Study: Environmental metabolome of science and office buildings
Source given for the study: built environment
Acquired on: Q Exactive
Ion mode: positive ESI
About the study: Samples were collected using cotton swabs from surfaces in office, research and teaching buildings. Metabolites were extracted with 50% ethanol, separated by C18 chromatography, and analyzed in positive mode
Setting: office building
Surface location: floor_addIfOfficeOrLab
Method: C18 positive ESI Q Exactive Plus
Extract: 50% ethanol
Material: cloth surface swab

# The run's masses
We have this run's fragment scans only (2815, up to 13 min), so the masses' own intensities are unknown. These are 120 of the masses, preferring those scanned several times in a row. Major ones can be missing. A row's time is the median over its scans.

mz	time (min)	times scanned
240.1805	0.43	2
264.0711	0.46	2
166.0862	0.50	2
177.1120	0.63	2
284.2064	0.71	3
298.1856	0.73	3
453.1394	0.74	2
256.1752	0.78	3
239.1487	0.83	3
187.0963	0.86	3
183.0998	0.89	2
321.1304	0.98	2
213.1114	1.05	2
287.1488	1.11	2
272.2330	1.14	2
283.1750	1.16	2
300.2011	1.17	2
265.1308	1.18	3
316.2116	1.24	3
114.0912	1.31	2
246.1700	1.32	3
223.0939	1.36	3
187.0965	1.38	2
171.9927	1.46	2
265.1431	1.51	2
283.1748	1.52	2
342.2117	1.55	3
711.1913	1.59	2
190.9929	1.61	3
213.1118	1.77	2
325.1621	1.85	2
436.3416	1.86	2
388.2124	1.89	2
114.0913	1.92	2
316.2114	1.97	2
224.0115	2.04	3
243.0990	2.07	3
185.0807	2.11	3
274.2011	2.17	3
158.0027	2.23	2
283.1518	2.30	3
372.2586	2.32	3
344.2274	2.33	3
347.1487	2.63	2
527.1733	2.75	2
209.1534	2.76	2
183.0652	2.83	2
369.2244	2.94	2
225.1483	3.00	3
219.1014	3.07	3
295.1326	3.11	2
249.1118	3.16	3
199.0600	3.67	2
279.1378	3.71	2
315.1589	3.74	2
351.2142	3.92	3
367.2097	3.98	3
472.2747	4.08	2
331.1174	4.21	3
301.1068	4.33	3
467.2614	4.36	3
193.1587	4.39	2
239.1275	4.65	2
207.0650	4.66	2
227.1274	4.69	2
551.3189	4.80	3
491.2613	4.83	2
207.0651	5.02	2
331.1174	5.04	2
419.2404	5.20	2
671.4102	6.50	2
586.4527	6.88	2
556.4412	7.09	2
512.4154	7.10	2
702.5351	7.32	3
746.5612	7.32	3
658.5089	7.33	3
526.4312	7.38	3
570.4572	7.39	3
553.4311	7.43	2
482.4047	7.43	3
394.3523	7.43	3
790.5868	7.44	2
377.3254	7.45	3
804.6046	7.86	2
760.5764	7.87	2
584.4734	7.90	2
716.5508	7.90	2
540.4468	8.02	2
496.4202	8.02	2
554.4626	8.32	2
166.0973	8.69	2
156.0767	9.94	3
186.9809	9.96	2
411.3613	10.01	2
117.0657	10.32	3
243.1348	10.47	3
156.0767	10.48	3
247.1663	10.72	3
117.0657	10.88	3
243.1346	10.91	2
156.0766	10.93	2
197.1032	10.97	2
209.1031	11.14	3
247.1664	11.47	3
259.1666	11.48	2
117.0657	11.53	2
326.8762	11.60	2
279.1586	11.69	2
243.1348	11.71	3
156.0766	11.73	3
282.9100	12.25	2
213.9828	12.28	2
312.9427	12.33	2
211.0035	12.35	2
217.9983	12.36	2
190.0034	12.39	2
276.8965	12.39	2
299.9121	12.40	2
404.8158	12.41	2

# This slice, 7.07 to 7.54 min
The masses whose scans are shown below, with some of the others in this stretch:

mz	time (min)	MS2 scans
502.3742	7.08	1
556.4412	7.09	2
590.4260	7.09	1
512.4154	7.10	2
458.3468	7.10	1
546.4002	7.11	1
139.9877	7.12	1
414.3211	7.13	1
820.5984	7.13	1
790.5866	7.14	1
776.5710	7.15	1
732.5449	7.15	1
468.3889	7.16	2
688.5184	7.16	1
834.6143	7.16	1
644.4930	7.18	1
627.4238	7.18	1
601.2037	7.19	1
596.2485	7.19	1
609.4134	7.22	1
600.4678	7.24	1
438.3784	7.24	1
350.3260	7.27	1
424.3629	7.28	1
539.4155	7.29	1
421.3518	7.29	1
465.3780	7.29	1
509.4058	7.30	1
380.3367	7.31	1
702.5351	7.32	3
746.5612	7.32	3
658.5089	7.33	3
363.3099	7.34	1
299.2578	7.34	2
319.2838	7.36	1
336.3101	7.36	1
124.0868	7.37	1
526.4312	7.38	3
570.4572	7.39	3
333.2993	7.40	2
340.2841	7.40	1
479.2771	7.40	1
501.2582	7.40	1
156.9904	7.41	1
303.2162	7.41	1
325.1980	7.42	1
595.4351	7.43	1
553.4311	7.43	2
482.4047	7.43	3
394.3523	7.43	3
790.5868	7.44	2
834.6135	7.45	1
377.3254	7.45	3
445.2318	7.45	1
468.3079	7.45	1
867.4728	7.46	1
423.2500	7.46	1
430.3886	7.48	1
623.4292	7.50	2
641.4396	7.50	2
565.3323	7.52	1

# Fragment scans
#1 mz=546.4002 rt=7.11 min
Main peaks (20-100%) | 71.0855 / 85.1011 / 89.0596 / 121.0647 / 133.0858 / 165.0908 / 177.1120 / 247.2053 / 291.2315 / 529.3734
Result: [M+NH4]+ of C29H52O8; a weak lead is CCCCCCCCCc1ccc(OCCOCCOCCOCCOCCOCCOCCO)cc1 or something close to it. Estimated probability 0.52. Likely class: Benzene and substituted derivatives.
Peak formulas, by exact mass:
- m/z 529.3734 C29H53O8+
- m/z 291.2315 C19H31O2+
- m/z 247.2053 C17H27O+
- m/z 165.0908 C10H13O2+
- m/z 121.0647 C8H9O+
- m/z 85.1011 C6H13+
- m/z 71.0855 C5H11+
Structure candidates for C29H52O8 [M+NH4]+, most likely first:
- CCCCCCCCCc1ccc(OCCOCCOCCOCCOCCOCCOCCO)cc1, p=0.22
- CCCCCCC(C)(C)c1ccc(OCCOCCOCCOCCOCCOCCOCCO)cc1, p=0.18
- other, p=0.60

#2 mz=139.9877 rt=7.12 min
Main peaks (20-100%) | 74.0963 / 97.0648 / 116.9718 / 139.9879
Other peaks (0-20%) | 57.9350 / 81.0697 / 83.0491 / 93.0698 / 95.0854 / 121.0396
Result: Reads as inorganic or metal-containing ion. A better scan would help confirm this. Estimated probability 0.78.

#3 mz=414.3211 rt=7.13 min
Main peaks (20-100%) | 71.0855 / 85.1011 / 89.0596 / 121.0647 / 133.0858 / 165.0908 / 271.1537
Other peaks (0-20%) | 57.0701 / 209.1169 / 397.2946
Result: [M+NH4]+ of C23H40O5; a weak lead is nonoxynol 4, CCCCCCCCCc1ccc(OCCOCCOCCOCCO)cc1 or something close to it. Estimated probability 0.51.
Peak formulas, by exact mass:
- m/z 397.2946 C23H41O5+
- m/z 271.1537 C14H23O5+
- m/z 209.1169 C12H17O3+
- m/z 165.0908 C10H13O2+
- m/z 121.0647 C8H9O+
- m/z 85.1011 C6H13+
- m/z 71.0855 C5H11+
- m/z 57.0701 C4H9+

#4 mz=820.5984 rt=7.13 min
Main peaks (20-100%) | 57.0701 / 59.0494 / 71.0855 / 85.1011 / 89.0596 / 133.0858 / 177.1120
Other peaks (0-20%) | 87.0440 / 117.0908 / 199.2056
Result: Likely formula C40H82O15 ([M+NH4]+, ion C40H86NO15+). Estimated probability 0.86.
Peak formulas, by exact mass:
- m/z 199.2056 C13H27O+
- m/z 177.1120 C8H17O4+
- m/z 133.0858 C6H13O3+
- m/z 117.0908 C6H13O2+
- m/z 89.0596 C4H9O2+
- m/z 87.0440 C4H7O2+
- m/z 85.1011 C6H13+
- m/z 71.0855 C5H11+
- m/z 59.0494 C3H7O+
- m/z 57.0701 C4H9+

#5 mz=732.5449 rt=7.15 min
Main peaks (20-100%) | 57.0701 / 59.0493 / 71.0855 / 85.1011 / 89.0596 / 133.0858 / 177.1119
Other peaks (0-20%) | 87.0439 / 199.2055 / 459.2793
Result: Likely formula C36H74O13 ([M+NH4]+, ion C36H78NO13+). Estimated probability 0.88. Likely class: Organooxygen compounds.
Peak formulas, by exact mass:
- m/z 459.2793 C20H43O11+
- m/z 199.2055 C13H27O+
- m/z 177.1119 C8H17O4+
- m/z 133.0858 C6H13O3+
- m/z 89.0596 C4H9O2+
- m/z 87.0439 C4H7O2+
- m/z 85.1011 C6H13+
- m/z 71.0855 C5H11+
- m/z 59.0493 C3H7O+
- m/z 57.0701 C4H9+
Structure candidates for C36H74O13 [M+NH4]+, most likely first:
- CCCCCCCCCCCCOCCOCCOCCOCCOCCOCCOCCOCCOCCOCCOCCOCCO, p=0.46
- other, p=0.54

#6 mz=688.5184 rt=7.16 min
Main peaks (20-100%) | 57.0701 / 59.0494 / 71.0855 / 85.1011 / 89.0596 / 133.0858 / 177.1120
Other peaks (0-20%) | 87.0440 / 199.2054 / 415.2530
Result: [M+NH4]+ of C34H70O12; a weak lead is CCCCCCCCCCCCOCCOCCOCCOCCOCCOCCOCCOCCOCCOCCOCCO or something close to it. Estimated probability 0.55. Likely class: Organooxygen compounds.
Peak formulas, by exact mass:
- m/z 415.2530 C18H39O10+
- m/z 199.2054 C13H27O+
- m/z 177.1120 C8H17O4+
- m/z 133.0858 C6H13O3+
- m/z 89.0596 C4H9O2+
- m/z 87.0440 C4H7O2+
- m/z 85.1011 C6H13+
- m/z 71.0855 C5H11+
- m/z 59.0494 C3H7O+
- m/z 57.0701 C4H9+

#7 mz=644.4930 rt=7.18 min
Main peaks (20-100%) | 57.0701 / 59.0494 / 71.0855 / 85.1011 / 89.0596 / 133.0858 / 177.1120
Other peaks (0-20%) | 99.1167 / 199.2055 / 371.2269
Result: [M+NH4]+ of C32H66O11; a weak lead is CCCCCCCCCCCCOCCOCCOCCOCCOCCOCCOCCOCCOCCOCCO or something close to it. Estimated probability 0.52. Likely class: Organooxygen compounds.
Peak formulas, by exact mass:
- m/z 371.2269 C16H35O9+
- m/z 199.2055 C13H27O+
- m/z 177.1120 C8H17O4+
- m/z 133.0858 C6H13O3+
- m/z 99.1167 C7H15+
- m/z 89.0596 C4H9O2+
- m/z 85.1011 C6H13+
- m/z 71.0855 C5H11+
- m/z 59.0494 C3H7O+
- m/z 57.0701 C4H9+

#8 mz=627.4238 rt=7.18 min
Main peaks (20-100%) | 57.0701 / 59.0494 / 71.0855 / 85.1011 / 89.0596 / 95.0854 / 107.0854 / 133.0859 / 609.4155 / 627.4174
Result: Ion formula probably C38H59O7+. A better scan would help confirm this. Estimated probability 0.81.
Peak formulas, by exact mass:
- m/z 627.4174 C38H59O7+ (precursor)
- m/z 609.4155 C38H57O6+
- m/z 107.0854 C8H11+
- m/z 95.0854 C7H11+
- m/z 85.1011 C6H13+
- m/z 71.0855 C5H11+
- m/z 59.0494 C3H7O+
- m/z 57.0701 C4H9+

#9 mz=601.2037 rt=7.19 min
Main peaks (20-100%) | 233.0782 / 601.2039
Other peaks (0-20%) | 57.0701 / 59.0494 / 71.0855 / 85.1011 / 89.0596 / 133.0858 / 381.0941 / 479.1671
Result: Likely formula C32H34O10 ([M+Na]+, ion C32H34NaO10+). This ion alone may not settle the call. Estimated probability 0.84.
Peak formulas, by exact mass:
- m/z 601.2039 C32H34NaO10+ (precursor)
- m/z 479.1671 C25H28NaO8+
- m/z 381.0941 C19H18NaO7+
- m/z 233.0782 C11H14NaO4+
- m/z 133.0858 C6H13O3+
- m/z 89.0596 C4H9O2+
- m/z 85.1011 C6H13+
- m/z 71.0855 C5H11+
- m/z 59.0494 C3H7O+
- m/z 57.0701 C4H9+

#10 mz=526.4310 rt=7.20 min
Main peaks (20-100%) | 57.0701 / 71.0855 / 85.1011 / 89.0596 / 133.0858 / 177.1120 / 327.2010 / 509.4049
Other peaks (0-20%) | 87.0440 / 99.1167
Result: [M+NH4]+ of C27H56O8; a weak lead is CCCCCCCCCCCCCOCCOCCOCCOCCOCCOCCOCCO or something close to it. Estimated probability 0.68. Likely class: Organooxygen compounds.
Peak formulas, by exact mass:
- m/z 509.4049 C27H57O8+
- m/z 327.2010 C14H31O8+
- m/z 99.1167 C7H15+
- m/z 87.0440 C4H7O2+
- m/z 85.1011 C6H13+
- m/z 71.0855 C5H11+
- m/z 57.0701 C4H9+

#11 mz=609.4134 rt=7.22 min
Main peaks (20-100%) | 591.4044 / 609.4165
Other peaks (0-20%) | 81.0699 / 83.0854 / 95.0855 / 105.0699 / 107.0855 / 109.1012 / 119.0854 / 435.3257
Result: Ion formula probably C38H57O6+. Estimated probability 0.64.
Peak formulas, by exact mass:
- m/z 609.4165 C38H57O6+ (precursor)
- m/z 591.4044 C38H55O5+
- m/z 435.3257 C30H43O2+
- m/z 119.0854 C9H11+
- m/z 109.1012 C8H13+
- m/z 107.0855 C8H11+
- m/z 105.0699 C8H9+
- m/z 95.0855 C7H11+
- m/z 83.0854 C6H11+
- m/z 81.0699 C6H9+

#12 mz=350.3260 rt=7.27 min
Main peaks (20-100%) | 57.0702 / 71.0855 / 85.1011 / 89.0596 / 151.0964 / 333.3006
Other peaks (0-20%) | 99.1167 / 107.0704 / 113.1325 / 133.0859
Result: [M+NH4]+ of C19H40O4; a weak lead is 2-[2-(2-tridecoxyethoxy)ethoxy]ethanol, CCCCCCCCCCCCCOCCOCCOCCO or something close to it. Estimated probability 0.58. Likely class: Organooxygen compounds.
Peak formulas, by exact mass:
- m/z 333.3006 C19H41O4+
- m/z 151.0964 C6H15O4+
- m/z 113.1325 C8H17+
- m/z 107.0704 C4H11O3+
- m/z 99.1167 C7H15+
- m/z 85.1011 C6H13+
- m/z 71.0855 C5H11+
- m/z 57.0702 C4H9+

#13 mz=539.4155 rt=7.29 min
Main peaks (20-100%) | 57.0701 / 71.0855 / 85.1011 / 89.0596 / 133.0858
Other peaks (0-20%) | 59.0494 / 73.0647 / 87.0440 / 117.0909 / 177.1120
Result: Likely Octaethylene glycol monododecyl ether, CCCCCCCCCCCCOCCOCCOCCOCCOCCOCCOCCOCCO or a close isomer (C28H58O9, [M+H]+). Estimated probability 0.70. Likely class: Organooxygen compounds.
Peak formulas, by exact mass:
- m/z 177.1120 C8H17O4+
- m/z 133.0858 C6H13O3+
- m/z 117.0909 C6H13O2+
- m/z 89.0596 C4H9O2+
- m/z 87.0440 C4H7O2+
- m/z 85.1011 C6H13+
- m/z 73.0647 C4H9O+
- m/z 71.0855 C5H11+
- m/z 59.0494 C3H7O+
- m/z 57.0701 C4H9+

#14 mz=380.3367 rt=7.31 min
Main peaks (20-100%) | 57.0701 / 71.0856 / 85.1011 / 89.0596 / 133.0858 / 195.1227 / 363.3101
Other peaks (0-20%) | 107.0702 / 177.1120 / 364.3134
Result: Likely 3,6,9,12-Tetraoxatetracosan-1-ol, CCCCCCCCCCCCOCCOCCOCCOCCO or a close isomer (C20H42O5, [M+NH4]+). Estimated probability 0.80. Likely class: Organooxygen compounds.
Peak formulas, by exact mass:
- m/z 363.3101 C20H43O5+
- m/z 195.1227 C8H19O5+
- m/z 107.0702 C4H11O3+
- m/z 85.1011 C6H13+
- m/z 71.0856 C5H11+
- m/z 57.0701 C4H9+

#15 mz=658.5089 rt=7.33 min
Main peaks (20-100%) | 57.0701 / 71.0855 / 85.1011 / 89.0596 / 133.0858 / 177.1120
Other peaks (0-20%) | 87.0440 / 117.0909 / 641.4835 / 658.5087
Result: [M+NH4]+ of C33H68O11; a weak lead is C13-Alcohol-10-ethoxylate, CCCCCCCCCCCCCOCCOCCOCCOCCOCCOCCOCCOCCOCCOCCO or something close to it. Estimated probability 0.53. Likely class: Organooxygen compounds.
Peak formulas, by exact mass:
- m/z 658.5087 C33H72NO11+ (precursor)
- m/z 641.4835 C33H69O11+
- m/z 177.1120 C8H17O4+
- m/z 133.0858 C6H13O3+
- m/z 117.0909 C6H13O2+
- m/z 89.0596 C4H9O2+
- m/z 87.0440 C4H7O2+
- m/z 85.1011 C6H13+
- m/z 71.0855 C5H11+
- m/z 57.0701 C4H9+
Structure candidates for C33H68O11 [M+NH4]+, most likely first:
- C13-Alcohol-10-ethoxylate, CCCCCCCCCCCCCOCCOCCOCCOCCOCCOCCOCCOCCOCCOCCO, p=0.38
- CC(C)CCCCCCCCCCOCCOCCOCCOCCOCCOCCOCCOCCOCCOCCO, p=0.04
- other, p=0.58

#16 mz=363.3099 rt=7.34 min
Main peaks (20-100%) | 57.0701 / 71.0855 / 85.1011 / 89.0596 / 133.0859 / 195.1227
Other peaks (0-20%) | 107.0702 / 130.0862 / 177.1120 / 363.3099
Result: Elutes with scan 14, and together they fit one molecule, C20H42O5, as [M+NH4]+ there and [M+H]+ here. Putatively 3,6,9,12-Tetraoxatetracosan-1-ol (C20H42O5, [M+H]+): O(CCOCCO)CCOCCOCCCCCCCCCCCC Branching and double-bond position are not determined by this spectrum.
Peak formulas, by exact mass:
- m/z 363.3099 C20H43O5+ (precursor)
- m/z 195.1227 C8H19O5+
- m/z 107.0702 C4H11O3+
- m/z 85.1011 C6H13+
- m/z 71.0855 C5H11+
- m/z 57.0701 C4H9+

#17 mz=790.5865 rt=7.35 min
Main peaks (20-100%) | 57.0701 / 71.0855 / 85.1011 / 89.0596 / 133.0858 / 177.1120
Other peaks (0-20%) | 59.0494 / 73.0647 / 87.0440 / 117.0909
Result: Likely formula C39H80O14 ([M+NH4]+, ion C39H84NO14+). Estimated probability 0.89. Likely class: Organooxygen compounds.
Peak formulas, by exact mass:
- m/z 177.1120 C8H17O4+
- m/z 133.0858 C6H13O3+
- m/z 117.0909 C6H13O2+
- m/z 89.0596 C4H9O2+
- m/z 87.0440 C4H7O2+
- m/z 85.1011 C6H13+
- m/z 73.0647 C4H9O+
- m/z 71.0855 C5H11+
- m/z 59.0494 C3H7O+
- m/z 57.0701 C4H9+
Structure candidates for C39H80O14 [M+NH4]+, most likely first:
- CCCCCCCCCCCCCOCCOCCOCCOCCOCCOCCOCCOCCOCCOCCOCCOCCOCCO, p=0.26
- CC(C)CCCCCCCCCCOCCOCCOCCOCCOCCOCCOCCOCCOCCOCCOCCOCCOCCO, p=0.05
- other, p=0.69

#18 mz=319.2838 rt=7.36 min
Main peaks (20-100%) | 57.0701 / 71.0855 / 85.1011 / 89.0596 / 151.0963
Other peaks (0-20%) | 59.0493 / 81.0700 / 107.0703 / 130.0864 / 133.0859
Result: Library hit: Triethylene Glycol Monododecyl Ether; C18H38O4; [M+H]+; O(CCCCCCCCCCCC)CCOCCOCCO. Chain isomers are possible.
Peak formulas, by exact mass:
- m/z 151.0963 C6H15O4+
- m/z 107.0703 C4H11O3+
- m/z 85.1011 C6H13+
- m/z 71.0855 C5H11+
- m/z 57.0701 C4H9+

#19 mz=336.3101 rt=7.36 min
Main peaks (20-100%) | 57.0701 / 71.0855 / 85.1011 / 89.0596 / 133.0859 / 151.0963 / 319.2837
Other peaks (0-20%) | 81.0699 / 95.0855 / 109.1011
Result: Elutes with scan 18, and together they fit one molecule, C18H38O4, as [M+H]+ there and [M+NH4]+ here. Likely Triethylene Glycol Monododecyl Ether, CCCCCCCCCCCCOCCOCCOCCO or a close isomer (C18H38O4, [M+NH4]+). Estimated probability 0.79. Likely class: Organooxygen compounds.
Peak formulas, by exact mass:
- m/z 319.2837 C18H39O4+
- m/z 151.0963 C6H15O4+
- m/z 109.1011 C8H13+
- m/z 95.0855 C7H11+
- m/z 85.1011 C6H13+
- m/z 81.0699 C6H9+
- m/z 71.0855 C5H11+
- m/z 57.0701 C4H9+

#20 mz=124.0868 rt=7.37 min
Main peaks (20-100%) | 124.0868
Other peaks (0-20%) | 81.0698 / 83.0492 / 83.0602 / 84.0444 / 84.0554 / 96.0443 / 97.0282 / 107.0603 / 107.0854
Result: Composition C6H10N3+; not identified further.

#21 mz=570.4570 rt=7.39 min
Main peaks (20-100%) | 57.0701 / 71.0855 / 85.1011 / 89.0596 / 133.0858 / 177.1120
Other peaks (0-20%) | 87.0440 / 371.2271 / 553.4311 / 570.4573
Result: [M+NH4]+ of C29H60O9; a weak lead is CCCCCCCCCCCCCOCCOCCOCCOCCOCCOCCOCCOCCO or something close to it. Estimated probability 0.52. Likely class: Organooxygen compounds.
Peak formulas, by exact mass:
- m/z 570.4573 C29H64NO9+ (precursor)
- m/z 553.4311 C29H61O9+
- m/z 371.2271 C16H35O9+
- m/z 177.1120 C8H17O4+
- m/z 133.0858 C6H13O3+
- m/z 89.0596 C4H9O2+
- m/z 87.0440 C4H7O2+
- m/z 85.1011 C6H13+
- m/z 71.0855 C5H11+
- m/z 57.0701 C4H9+
Structure candidates for C29H60O9 [M+NH4]+, most likely first:
- CCCCCCCCCCCCCOCCOCCOCCOCCOCCOCCOCCOCCO, p=0.41
- CC(C)CCCCCCCCCCOCCOCCOCCOCCOCCOCCOCCOCCO, p=0.10
- other, p=0.49

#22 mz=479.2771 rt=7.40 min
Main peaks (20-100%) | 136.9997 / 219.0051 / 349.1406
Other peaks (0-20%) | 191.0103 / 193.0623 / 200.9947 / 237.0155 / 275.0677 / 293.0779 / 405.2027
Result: Tentative formulas, best first: C23H44O8P+, score 0.51. The first would be C23H43O8P as [M+H]+. Assuming C23H44O8P+: peaks explained: 405.2027 C19H34O7P+, 349.1406 C15H26O7P+, 293.0779 C11H18O7P+, 237.0155 C7H10O7P+, 219.0051 C7H8O6P+, 200.9947 C7H6O5P+, 193.0623 C7H14O4P+, 191.0103 C6H8O5P+, 136.9997 C3H6O4P+. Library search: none.

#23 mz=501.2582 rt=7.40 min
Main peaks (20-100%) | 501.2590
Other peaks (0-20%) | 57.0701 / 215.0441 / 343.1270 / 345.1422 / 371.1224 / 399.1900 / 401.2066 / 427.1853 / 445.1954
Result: Precursor loses C4H8 to 445.1954. Fragments with one fitting formula: 57.0701 C4H9+. Formula: undetermined. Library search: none.

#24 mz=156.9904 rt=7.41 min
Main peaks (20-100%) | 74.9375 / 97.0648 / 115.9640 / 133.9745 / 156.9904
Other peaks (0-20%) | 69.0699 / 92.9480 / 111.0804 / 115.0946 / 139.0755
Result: Reads as inorganic or metal-containing ion. A better scan would help confirm this. Estimated probability 0.78.

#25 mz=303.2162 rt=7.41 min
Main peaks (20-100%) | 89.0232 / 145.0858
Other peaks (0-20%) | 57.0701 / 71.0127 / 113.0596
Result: [M+H]+ of C16H30O5; best candidate, uncertain: dibutyl 2-butoxybutanedioate, CCCCOC(=O)CC(OCCCC)C(=O)OCCCC. Estimated probability 0.60.
Peak formulas, by exact mass:
- m/z 145.0858 C7H13O3+
- m/z 113.0596 C6H9O2+
- m/z 89.0232 C3H5O3+
- m/z 71.0127 C3H3O2+
- m/z 57.0701 C4H9+
Structure candidates for C16H30O5 [M+H]+, most likely first:
- dibutyl 2-butoxybutanedioate, CCCCOC(=O)CC(OCCCC)C(=O)OCCCC, p=0.60
- bis(2-methylpropyl) 2-(2-methylpropoxy)butanedioate, CC(C)COC(=O)CC(OCC(C)C)C(=O)OCC(C)C, p=0.09
- other, p=0.31

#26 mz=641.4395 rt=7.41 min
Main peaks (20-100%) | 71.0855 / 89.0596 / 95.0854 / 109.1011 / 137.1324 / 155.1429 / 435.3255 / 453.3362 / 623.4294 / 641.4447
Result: Precursor loses H2O to 623.4294. Fragments with one fitting formula: 155.1429 C10H19O+, 137.1324 C10H17+, 109.1011 C8H13+, 95.0854 C7H11+, 89.0596 C4H9O2+, 71.0855 C5H11+. Often a marker: 89.0596 (polyethylene glycol unit); isomers are possible. Formula: undetermined. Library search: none.

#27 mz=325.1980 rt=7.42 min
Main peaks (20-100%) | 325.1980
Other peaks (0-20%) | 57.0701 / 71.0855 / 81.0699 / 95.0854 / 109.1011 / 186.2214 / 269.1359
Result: Elutes with scan 25, and together they fit one molecule, C16H30O5, as [M+H]+ there and [M+Na]+ here. So this ion is probably C16H30NaO5+.
Peak formulas, by exact mass:
- m/z 325.1980 C16H30NaO5+ (precursor)
- m/z 269.1359 C12H22NaO5+
- m/z 109.1011 C8H13+
- m/z 95.0854 C7H11+
- m/z 81.0699 C6H9+
- m/z 71.0855 C5H11+
- m/z 57.0701 C4H9+

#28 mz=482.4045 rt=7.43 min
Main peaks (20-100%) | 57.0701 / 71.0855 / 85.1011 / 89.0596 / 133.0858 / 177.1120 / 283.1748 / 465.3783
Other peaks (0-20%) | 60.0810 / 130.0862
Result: Likely formula C25H52O7 ([M+NH4]+, ion C25H56NO7+). Estimated probability 0.84. Likely class: Organooxygen compounds.
Peak formulas, by exact mass:
- m/z 465.3783 C25H53O7+
- m/z 283.1748 C12H27O7+
- m/z 85.1011 C6H13+
- m/z 71.0855 C5H11+
- m/z 57.0701 C4H9+
Structure candidates for C25H52O7 [M+NH4]+, most likely first:
- CCCCCCCCCCCCCOCCOCCOCCOCCOCCOCCO, p=0.28
- CCCCCCCCCCCC(C)OCCOCCOCCOCCOCCOCCO (in silico), p=0.06
- other, p=0.66

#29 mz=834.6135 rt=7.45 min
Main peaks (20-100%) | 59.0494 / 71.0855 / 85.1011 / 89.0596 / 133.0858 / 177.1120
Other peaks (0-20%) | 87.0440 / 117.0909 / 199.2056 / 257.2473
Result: [M+NH4]+ of C41H84O15; a weak lead is CCCCCCCCCCCCCOCCOCCOCCOCCOCCOCCOCCOCCOCCOCCOCCOCCOCCOCCO or something close to it. Estimated probability 0.52. Likely class: Organooxygen compounds.
Peak formulas, by exact mass:
- m/z 257.2473 C16H33O2+
- m/z 199.2056 C13H27O+
- m/z 177.1120 C8H17O4+
- m/z 133.0858 C6H13O3+
- m/z 117.0909 C6H13O2+
- m/z 89.0596 C4H9O2+
- m/z 87.0440 C4H7O2+
- m/z 85.1011 C6H13+
- m/z 71.0855 C5H11+
- m/z 59.0494 C3H7O+
Structure candidates for C41H84O15 [M+NH4]+, most likely first:
- CCCCCCCCCCCCCOCCOCCOCCOCCOCCOCCOCCOCCOCCOCCOCCOCCOCCOCCO, p=0.15
- CCCCCCCCCCOCC(C)OCC(C)OCC(C)OCCOCCOCCOCCOCCOCCOCCOCCOCCOCCOCCO (in silico), p=0.10
- other, p=0.75

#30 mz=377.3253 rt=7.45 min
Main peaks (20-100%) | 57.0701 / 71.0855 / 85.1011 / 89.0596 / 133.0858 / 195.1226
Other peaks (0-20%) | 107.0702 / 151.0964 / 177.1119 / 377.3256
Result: [M+H]+ of C21H44O5; a weak lead is 2-[2-[2-(2-tridecoxyethoxy)ethoxy]ethoxy]ethanol, CCCCCCCCCCCCCOCCOCCOCCOCCO or something close to it. Estimated probability 0.58. Likely class: Organooxygen compounds.
Peak formulas, by exact mass:
- m/z 377.3256 C21H45O5+ (precursor)
- m/z 195.1226 C8H19O5+
- m/z 151.0964 C6H15O4+
- m/z 107.0702 C4H11O3+
- m/z 85.1011 C6H13+
- m/z 71.0855 C5H11+
- m/z 57.0701 C4H9+

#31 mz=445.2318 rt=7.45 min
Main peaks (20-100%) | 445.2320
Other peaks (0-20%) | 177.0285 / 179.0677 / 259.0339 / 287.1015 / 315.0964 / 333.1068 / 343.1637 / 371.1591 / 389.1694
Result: [M+Na]+ of C20H39O7P; best candidate, uncertain: dibutyl 2-dibutoxyphosphorylbutanedioate, CCCCOC(=O)CC(C(=O)OCCCC)P(=O)(OCCCC)OCCCC. Estimated probability 0.54. Likely class: Organic phosphonic acids and derivatives.
Peak formulas, by exact mass:
- m/z 445.2320 C20H39NaO7P+ (precursor)
- m/z 389.1694 C16H31NaO7P+
- m/z 371.1591 C16H29NaO6P+
- m/z 343.1637 C15H29NaO5P+
- m/z 333.1068 C12H23NaO7P+
- m/z 315.0964 C12H21NaO6P+
- m/z 287.1015 C11H21NaO5P+
- m/z 259.0339 C8H13NaO6P+
- m/z 179.0677 C8H12NaO3+
- m/z 177.0285 C4H11NaO4P+
Structure candidates for C20H39O7P [M+Na]+, most likely first:
- dibutyl 2-dibutoxyphosphorylbutanedioate, CCCCOC(=O)CC(C(=O)OCCCC)P(=O)(OCCCC)OCCCC, p=0.54
- CC(C)COC(=O)CC(C(=O)OCC(C)C)P(=O)(OCC(C)C)OCC(C)C (in silico), p=0.06
- other, p=0.40

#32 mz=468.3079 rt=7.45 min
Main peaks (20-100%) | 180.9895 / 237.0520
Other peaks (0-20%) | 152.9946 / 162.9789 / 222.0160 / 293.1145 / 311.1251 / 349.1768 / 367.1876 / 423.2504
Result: Likely formula C22H43O7P ([M+NH4]+, ion C22H47NO7P+). Estimated probability 0.74.
Peak formulas, by exact mass:
- m/z 423.2504 C20H40O7P+
- m/z 367.1876 C16H32O7P+
- m/z 311.1251 C12H24O7P+
- m/z 237.0520 C8H14O6P+
- m/z 180.9895 C4H6O6P+
- m/z 162.9789 C4H4O5P+
- m/z 152.9946 C3H6O5P+

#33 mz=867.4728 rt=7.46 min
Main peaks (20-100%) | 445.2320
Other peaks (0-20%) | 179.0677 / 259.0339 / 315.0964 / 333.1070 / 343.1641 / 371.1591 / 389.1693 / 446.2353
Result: Comes out with scan 31, and together they fit one molecule, C20H39O7P, as [M+Na]+ there and [2M+Na]+ here. The ion is then C40H78NaO14P2+.
Peak formulas, by exact mass:
- m/z 445.2320 C20H39NaO7P+
- m/z 389.1693 C16H31NaO7P+
- m/z 315.0964 C12H21NaO6P+
- m/z 259.0339 C8H13NaO6P+
- m/z 179.0677 C8H12NaO3+

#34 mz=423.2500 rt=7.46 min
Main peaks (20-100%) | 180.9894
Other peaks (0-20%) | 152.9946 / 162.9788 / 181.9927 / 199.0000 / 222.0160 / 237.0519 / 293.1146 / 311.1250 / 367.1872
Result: Appears at about the same time as scan 31, and the two masses fit one molecule, C20H39O7P, as [M+Na]+ there and [M+H]+ here. [M+H]+ of C20H39O7P, probably dibutyl 2-dibutoxyphosphorylbutanedioate, CCCCOC(=O)CC(C(=O)OCCCC)P(=O)(OCCCC)OCCCC. Estimated probability 0.75.
Peak formulas, by exact mass:
- m/z 311.1250 C12H24O7P+
- m/z 293.1146 C12H22O6P+
- m/z 237.0519 C8H14O6P+
- m/z 199.0000 C4H8O7P+
- m/z 180.9894 C4H6O6P+
- m/z 162.9788 C4H4O5P+
- m/z 152.9946 C3H6O5P+
Structure candidates for C20H39O7P [M+H]+, most likely first:
- dibutyl 2-dibutoxyphosphorylbutanedioate, CCCCOC(=O)CC(C(=O)OCCCC)P(=O)(OCCCC)OCCCC, p=0.75
- other, p=0.25

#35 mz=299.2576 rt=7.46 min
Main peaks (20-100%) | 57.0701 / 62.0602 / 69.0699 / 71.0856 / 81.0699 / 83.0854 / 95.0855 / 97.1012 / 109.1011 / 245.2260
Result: Likely formula C18H34O3 ([M+H]+, ion C18H35O3+). Estimated probability 0.83. Likely class: Fatty Acyls.
Peak formulas, by exact mass:
- m/z 245.2260 C18H29+
- m/z 109.1011 C8H13+
- m/z 97.1012 C7H13+
- m/z 95.0855 C7H11+
- m/z 83.0854 C6H11+
- m/z 81.0699 C6H9+
- m/z 71.0856 C5H11+
- m/z 69.0699 C5H9+
- m/z 57.0701 C4H9+

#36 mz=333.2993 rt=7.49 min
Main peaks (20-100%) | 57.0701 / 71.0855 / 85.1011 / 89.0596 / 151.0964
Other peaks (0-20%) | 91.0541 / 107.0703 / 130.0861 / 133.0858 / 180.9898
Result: [M+H]+ of C19H40O4; a weak lead is 2-[2-(2-tridecoxyethoxy)ethoxy]ethanol, CCCCCCCCCCCCCOCCOCCOCCO or something close to it. Estimated probability 0.64. Likely class: Organooxygen compounds.
Peak formulas, by exact mass:
- m/z 151.0964 C6H15O4+
- m/z 107.0703 C4H11O3+
- m/z 91.0541 C7H7+
- m/z 85.1011 C6H13+
- m/z 71.0855 C5H11+
- m/z 57.0701 C4H9+

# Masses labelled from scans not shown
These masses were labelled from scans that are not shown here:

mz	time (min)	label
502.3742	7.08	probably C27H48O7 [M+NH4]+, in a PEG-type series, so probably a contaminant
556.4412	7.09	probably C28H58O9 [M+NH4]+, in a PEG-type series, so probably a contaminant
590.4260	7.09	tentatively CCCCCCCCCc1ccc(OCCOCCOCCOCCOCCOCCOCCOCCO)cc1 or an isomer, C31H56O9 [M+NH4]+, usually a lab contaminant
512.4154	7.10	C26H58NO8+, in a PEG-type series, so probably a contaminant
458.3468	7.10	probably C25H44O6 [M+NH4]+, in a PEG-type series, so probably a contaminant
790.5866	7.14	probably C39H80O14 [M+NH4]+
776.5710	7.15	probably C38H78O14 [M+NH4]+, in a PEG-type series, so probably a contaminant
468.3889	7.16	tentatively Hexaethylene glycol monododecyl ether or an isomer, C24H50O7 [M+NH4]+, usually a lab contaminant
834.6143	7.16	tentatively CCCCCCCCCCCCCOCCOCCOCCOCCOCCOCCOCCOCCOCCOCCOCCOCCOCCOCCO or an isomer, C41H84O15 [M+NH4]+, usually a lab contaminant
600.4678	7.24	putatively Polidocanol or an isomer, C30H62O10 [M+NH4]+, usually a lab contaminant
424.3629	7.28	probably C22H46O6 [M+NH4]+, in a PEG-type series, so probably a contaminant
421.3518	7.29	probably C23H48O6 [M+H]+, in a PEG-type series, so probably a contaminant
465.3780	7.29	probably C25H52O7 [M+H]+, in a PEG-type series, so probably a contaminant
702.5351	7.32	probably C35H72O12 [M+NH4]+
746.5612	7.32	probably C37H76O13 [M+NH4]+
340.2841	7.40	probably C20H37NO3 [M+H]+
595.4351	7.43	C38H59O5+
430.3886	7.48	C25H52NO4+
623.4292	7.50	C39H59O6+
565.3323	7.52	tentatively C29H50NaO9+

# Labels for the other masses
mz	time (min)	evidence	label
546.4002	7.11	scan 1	tentatively CCCCCCCCCc1ccc(OCCOCCOCCOCCOCCOCCOCCO)cc1 or an isomer, C29H52O8 [M+NH4]+, usually a lab contaminant
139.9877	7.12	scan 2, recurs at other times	probably an inorganic or metal-containing ion (perhaps background, or a peak's tail)
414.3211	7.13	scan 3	tentatively nonoxynol 4 or an isomer, C23H40O5 [M+NH4]+, usually a lab contaminant
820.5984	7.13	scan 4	probably C40H82O15 [M+NH4]+, in a PEG-type series, so probably a contaminant
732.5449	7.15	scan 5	probably C36H74O13 [M+NH4]+, in a PEG-type series, so probably a contaminant
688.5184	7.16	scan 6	tentatively CCCCCCCCCCCCOCCOCCOCCOCCOCCOCCOCCOCCOCCOCCOCCO or an isomer, C34H70O12 [M+NH4]+, usually a lab contaminant
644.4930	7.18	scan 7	tentatively CCCCCCCCCCCCOCCOCCOCCOCCOCCOCCOCCOCCOCCOCCO or an isomer, C32H66O11 [M+NH4]+, usually a lab contaminant
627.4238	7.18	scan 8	tentatively C38H59O7+
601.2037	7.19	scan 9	probably C32H34O10 [M+Na]+
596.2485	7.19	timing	probably [M+NH4]+ of the molecule that gives 601.2037 (C32H34O10)
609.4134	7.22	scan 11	tentatively C38H57O6+
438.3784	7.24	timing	probably [M+NH4]+ of the molecule that gives 421.3518 (C23H48O6), in a PEG-type series, so probably a contaminant
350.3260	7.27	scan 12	tentatively 2-[2-(2-tridecoxyethoxy)ethoxy]ethanol or an isomer, C19H40O4 [M+NH4]+, usually a lab contaminant
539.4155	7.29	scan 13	likely Octaethylene glycol monododecyl ether or an isomer, C28H58O9 [M+H]+, usually a lab contaminant
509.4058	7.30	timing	probably [M+H]+ of the molecule that gives 526.4312 (tentatively CCCCCCCCCCCCCOCCOCCOCCOCCOCCOCCOCCO or an isomer), usually a lab contaminant
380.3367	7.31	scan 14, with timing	probably [M+NH4]+ of the molecule that gives 363.3099 (putatively 3,6,9,12-Tetraoxatetracosan-1-ol or an isomer), usually a lab contaminant
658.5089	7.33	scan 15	tentatively C13-Alcohol-10-ethoxylate or an isomer, C33H68O11 [M+NH4]+, usually a lab contaminant
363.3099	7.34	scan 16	putatively 3,6,9,12-Tetraoxatetracosan-1-ol or an isomer, C20H42O5 [M+H]+, usually a lab contaminant
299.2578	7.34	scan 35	probably C18H34O3 [M+H]+
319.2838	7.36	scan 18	putatively Triethylene Glycol Monododecyl Ether or an isomer, C18H38O4 [M+H]+, usually a lab contaminant
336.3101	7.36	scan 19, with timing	probably [M+NH4]+ of the molecule that gives 319.2838 (putatively Triethylene Glycol Monododecyl Ether or an isomer), usually a lab contaminant
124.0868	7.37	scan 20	probably C6H10N3+
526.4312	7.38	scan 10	tentatively CCCCCCCCCCCCCOCCOCCOCCOCCOCCOCCOCCO or an isomer, C27H56O8 [M+NH4]+, usually a lab contaminant
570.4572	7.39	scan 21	tentatively CCCCCCCCCCCCCOCCOCCOCCOCCOCCOCCOCCOCCO or an isomer, C29H60O9 [M+NH4]+, usually a lab contaminant
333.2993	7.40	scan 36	tentatively 2-[2-(2-tridecoxyethoxy)ethoxy]ethanol or an isomer, C19H40O4 [M+H]+, usually a lab contaminant
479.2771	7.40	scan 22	not assigned
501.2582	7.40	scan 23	not assigned
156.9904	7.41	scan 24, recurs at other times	probably an inorganic or metal-containing ion (perhaps background, or a peak's tail)
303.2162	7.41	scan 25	tentatively dibutyl 2-butoxybutanedioate, C16H30O5 [M+H]+, usually a lab contaminant
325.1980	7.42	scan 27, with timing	probably [M+Na]+ of the molecule that gives 303.2162 (tentatively dibutyl 2-butoxybutanedioate), usually a lab contaminant
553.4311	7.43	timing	probably [M+H]+ of the molecule that gives 570.4572 (tentatively CCCCCCCCCCCCCOCCOCCOCCOCCOCCOCCOCCOCCO or an isomer), usually a lab contaminant
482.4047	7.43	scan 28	probably C25H52O7 [M+NH4]+, in a PEG-type series, so probably a contaminant
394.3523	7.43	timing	probably [M+NH4]+ of the molecule that gives 377.3254 (C21H44O5), usually a lab contaminant
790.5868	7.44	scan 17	probably C39H80O14 [M+NH4]+
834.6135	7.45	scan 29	tentatively CCCCCCCCCCCCCOCCOCCOCCOCCOCCOCCOCCOCCOCCOCCOCCOCCOCCOCCO or an isomer, C41H84O15 [M+NH4]+, usually a lab contaminant
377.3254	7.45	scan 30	tentatively 2-[2-[2-(2-tridecoxyethoxy)ethoxy]ethoxy]ethanol or an isomer, C21H44O5 [M+H]+, usually a lab contaminant
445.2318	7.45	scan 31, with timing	probably [M+Na]+ of the molecule that gives 423.2500 (likely dibutyl 2-dibutoxyphosphorylbutanedioate), usually a lab contaminant
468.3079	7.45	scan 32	probably C22H43O7P [M+NH4]+
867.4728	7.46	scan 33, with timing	probably [2M+Na]+ of the molecule that gives 423.2500 (likely dibutyl 2-dibutoxyphosphorylbutanedioate), usually a lab contaminant
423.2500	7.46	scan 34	likely dibutyl 2-dibutoxyphosphorylbutanedioate, C20H39O7P [M+H]+, usually a lab contaminant
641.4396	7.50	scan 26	not assigned

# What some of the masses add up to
- At 7.19 min, 2 masses probably come from one molecule, C32H34O10: 601.2037 [M+Na]+ and 596.2485 [M+NH4]+.
- At 7.29 min, 2 masses probably come from one molecule, C23H48O6, in a PEG-type series, so probably a contaminant: 421.3518 [M+H]+ and 438.3784 [M+NH4]+.
- At 7.34 min, 2 masses probably come from one molecule, putatively 3,6,9,12-Tetraoxatetracosan-1-ol or an isomer (C20H42O5), usually a lab contaminant: 363.3099 [M+H]+ and 380.3367 [M+NH4]+.
- At 7.36 min, 2 masses probably come from one molecule, putatively Triethylene Glycol Monododecyl Ether or an isomer (C18H38O4), usually a lab contaminant: 319.2838 [M+H]+ and 336.3101 [M+NH4]+.
- At 7.38 min, 2 masses probably come from one molecule, tentatively CCCCCCCCCCCCCOCCOCCOCCOCCOCCOCCOCCO or an isomer (C27H56O8), usually a lab contaminant: 526.4312 [M+NH4]+ and 509.4058 [M+H]+.
- At 7.39 min, 2 masses probably come from one molecule, tentatively CCCCCCCCCCCCCOCCOCCOCCOCCOCCOCCOCCOCCO or an isomer (C29H60O9), usually a lab contaminant: 570.4572 [M+NH4]+ and 553.4311 [M+H]+.
- At 7.41 min, 2 masses probably come from one molecule, tentatively dibutyl 2-butoxybutanedioate (C16H30O5), usually a lab contaminant: 303.2162 [M+H]+ and 325.1980 [M+Na]+.
- At 7.45 min, 2 masses probably come from one molecule, tentatively 2-[2-[2-(2-tridecoxyethoxy)ethoxy]ethoxy]ethanol or an isomer (C21H44O5), usually a lab contaminant: 377.3254 [M+H]+ and 394.3523 [M+NH4]+.
- At 7.46 min, 3 masses probably come from one molecule, likely dibutyl 2-dibutoxyphosphorylbutanedioate (C20H39O7P), usually a lab contaminant: 423.2500 [M+H]+, 445.2318 [M+Na]+ and 867.4728 [2M+Na]+.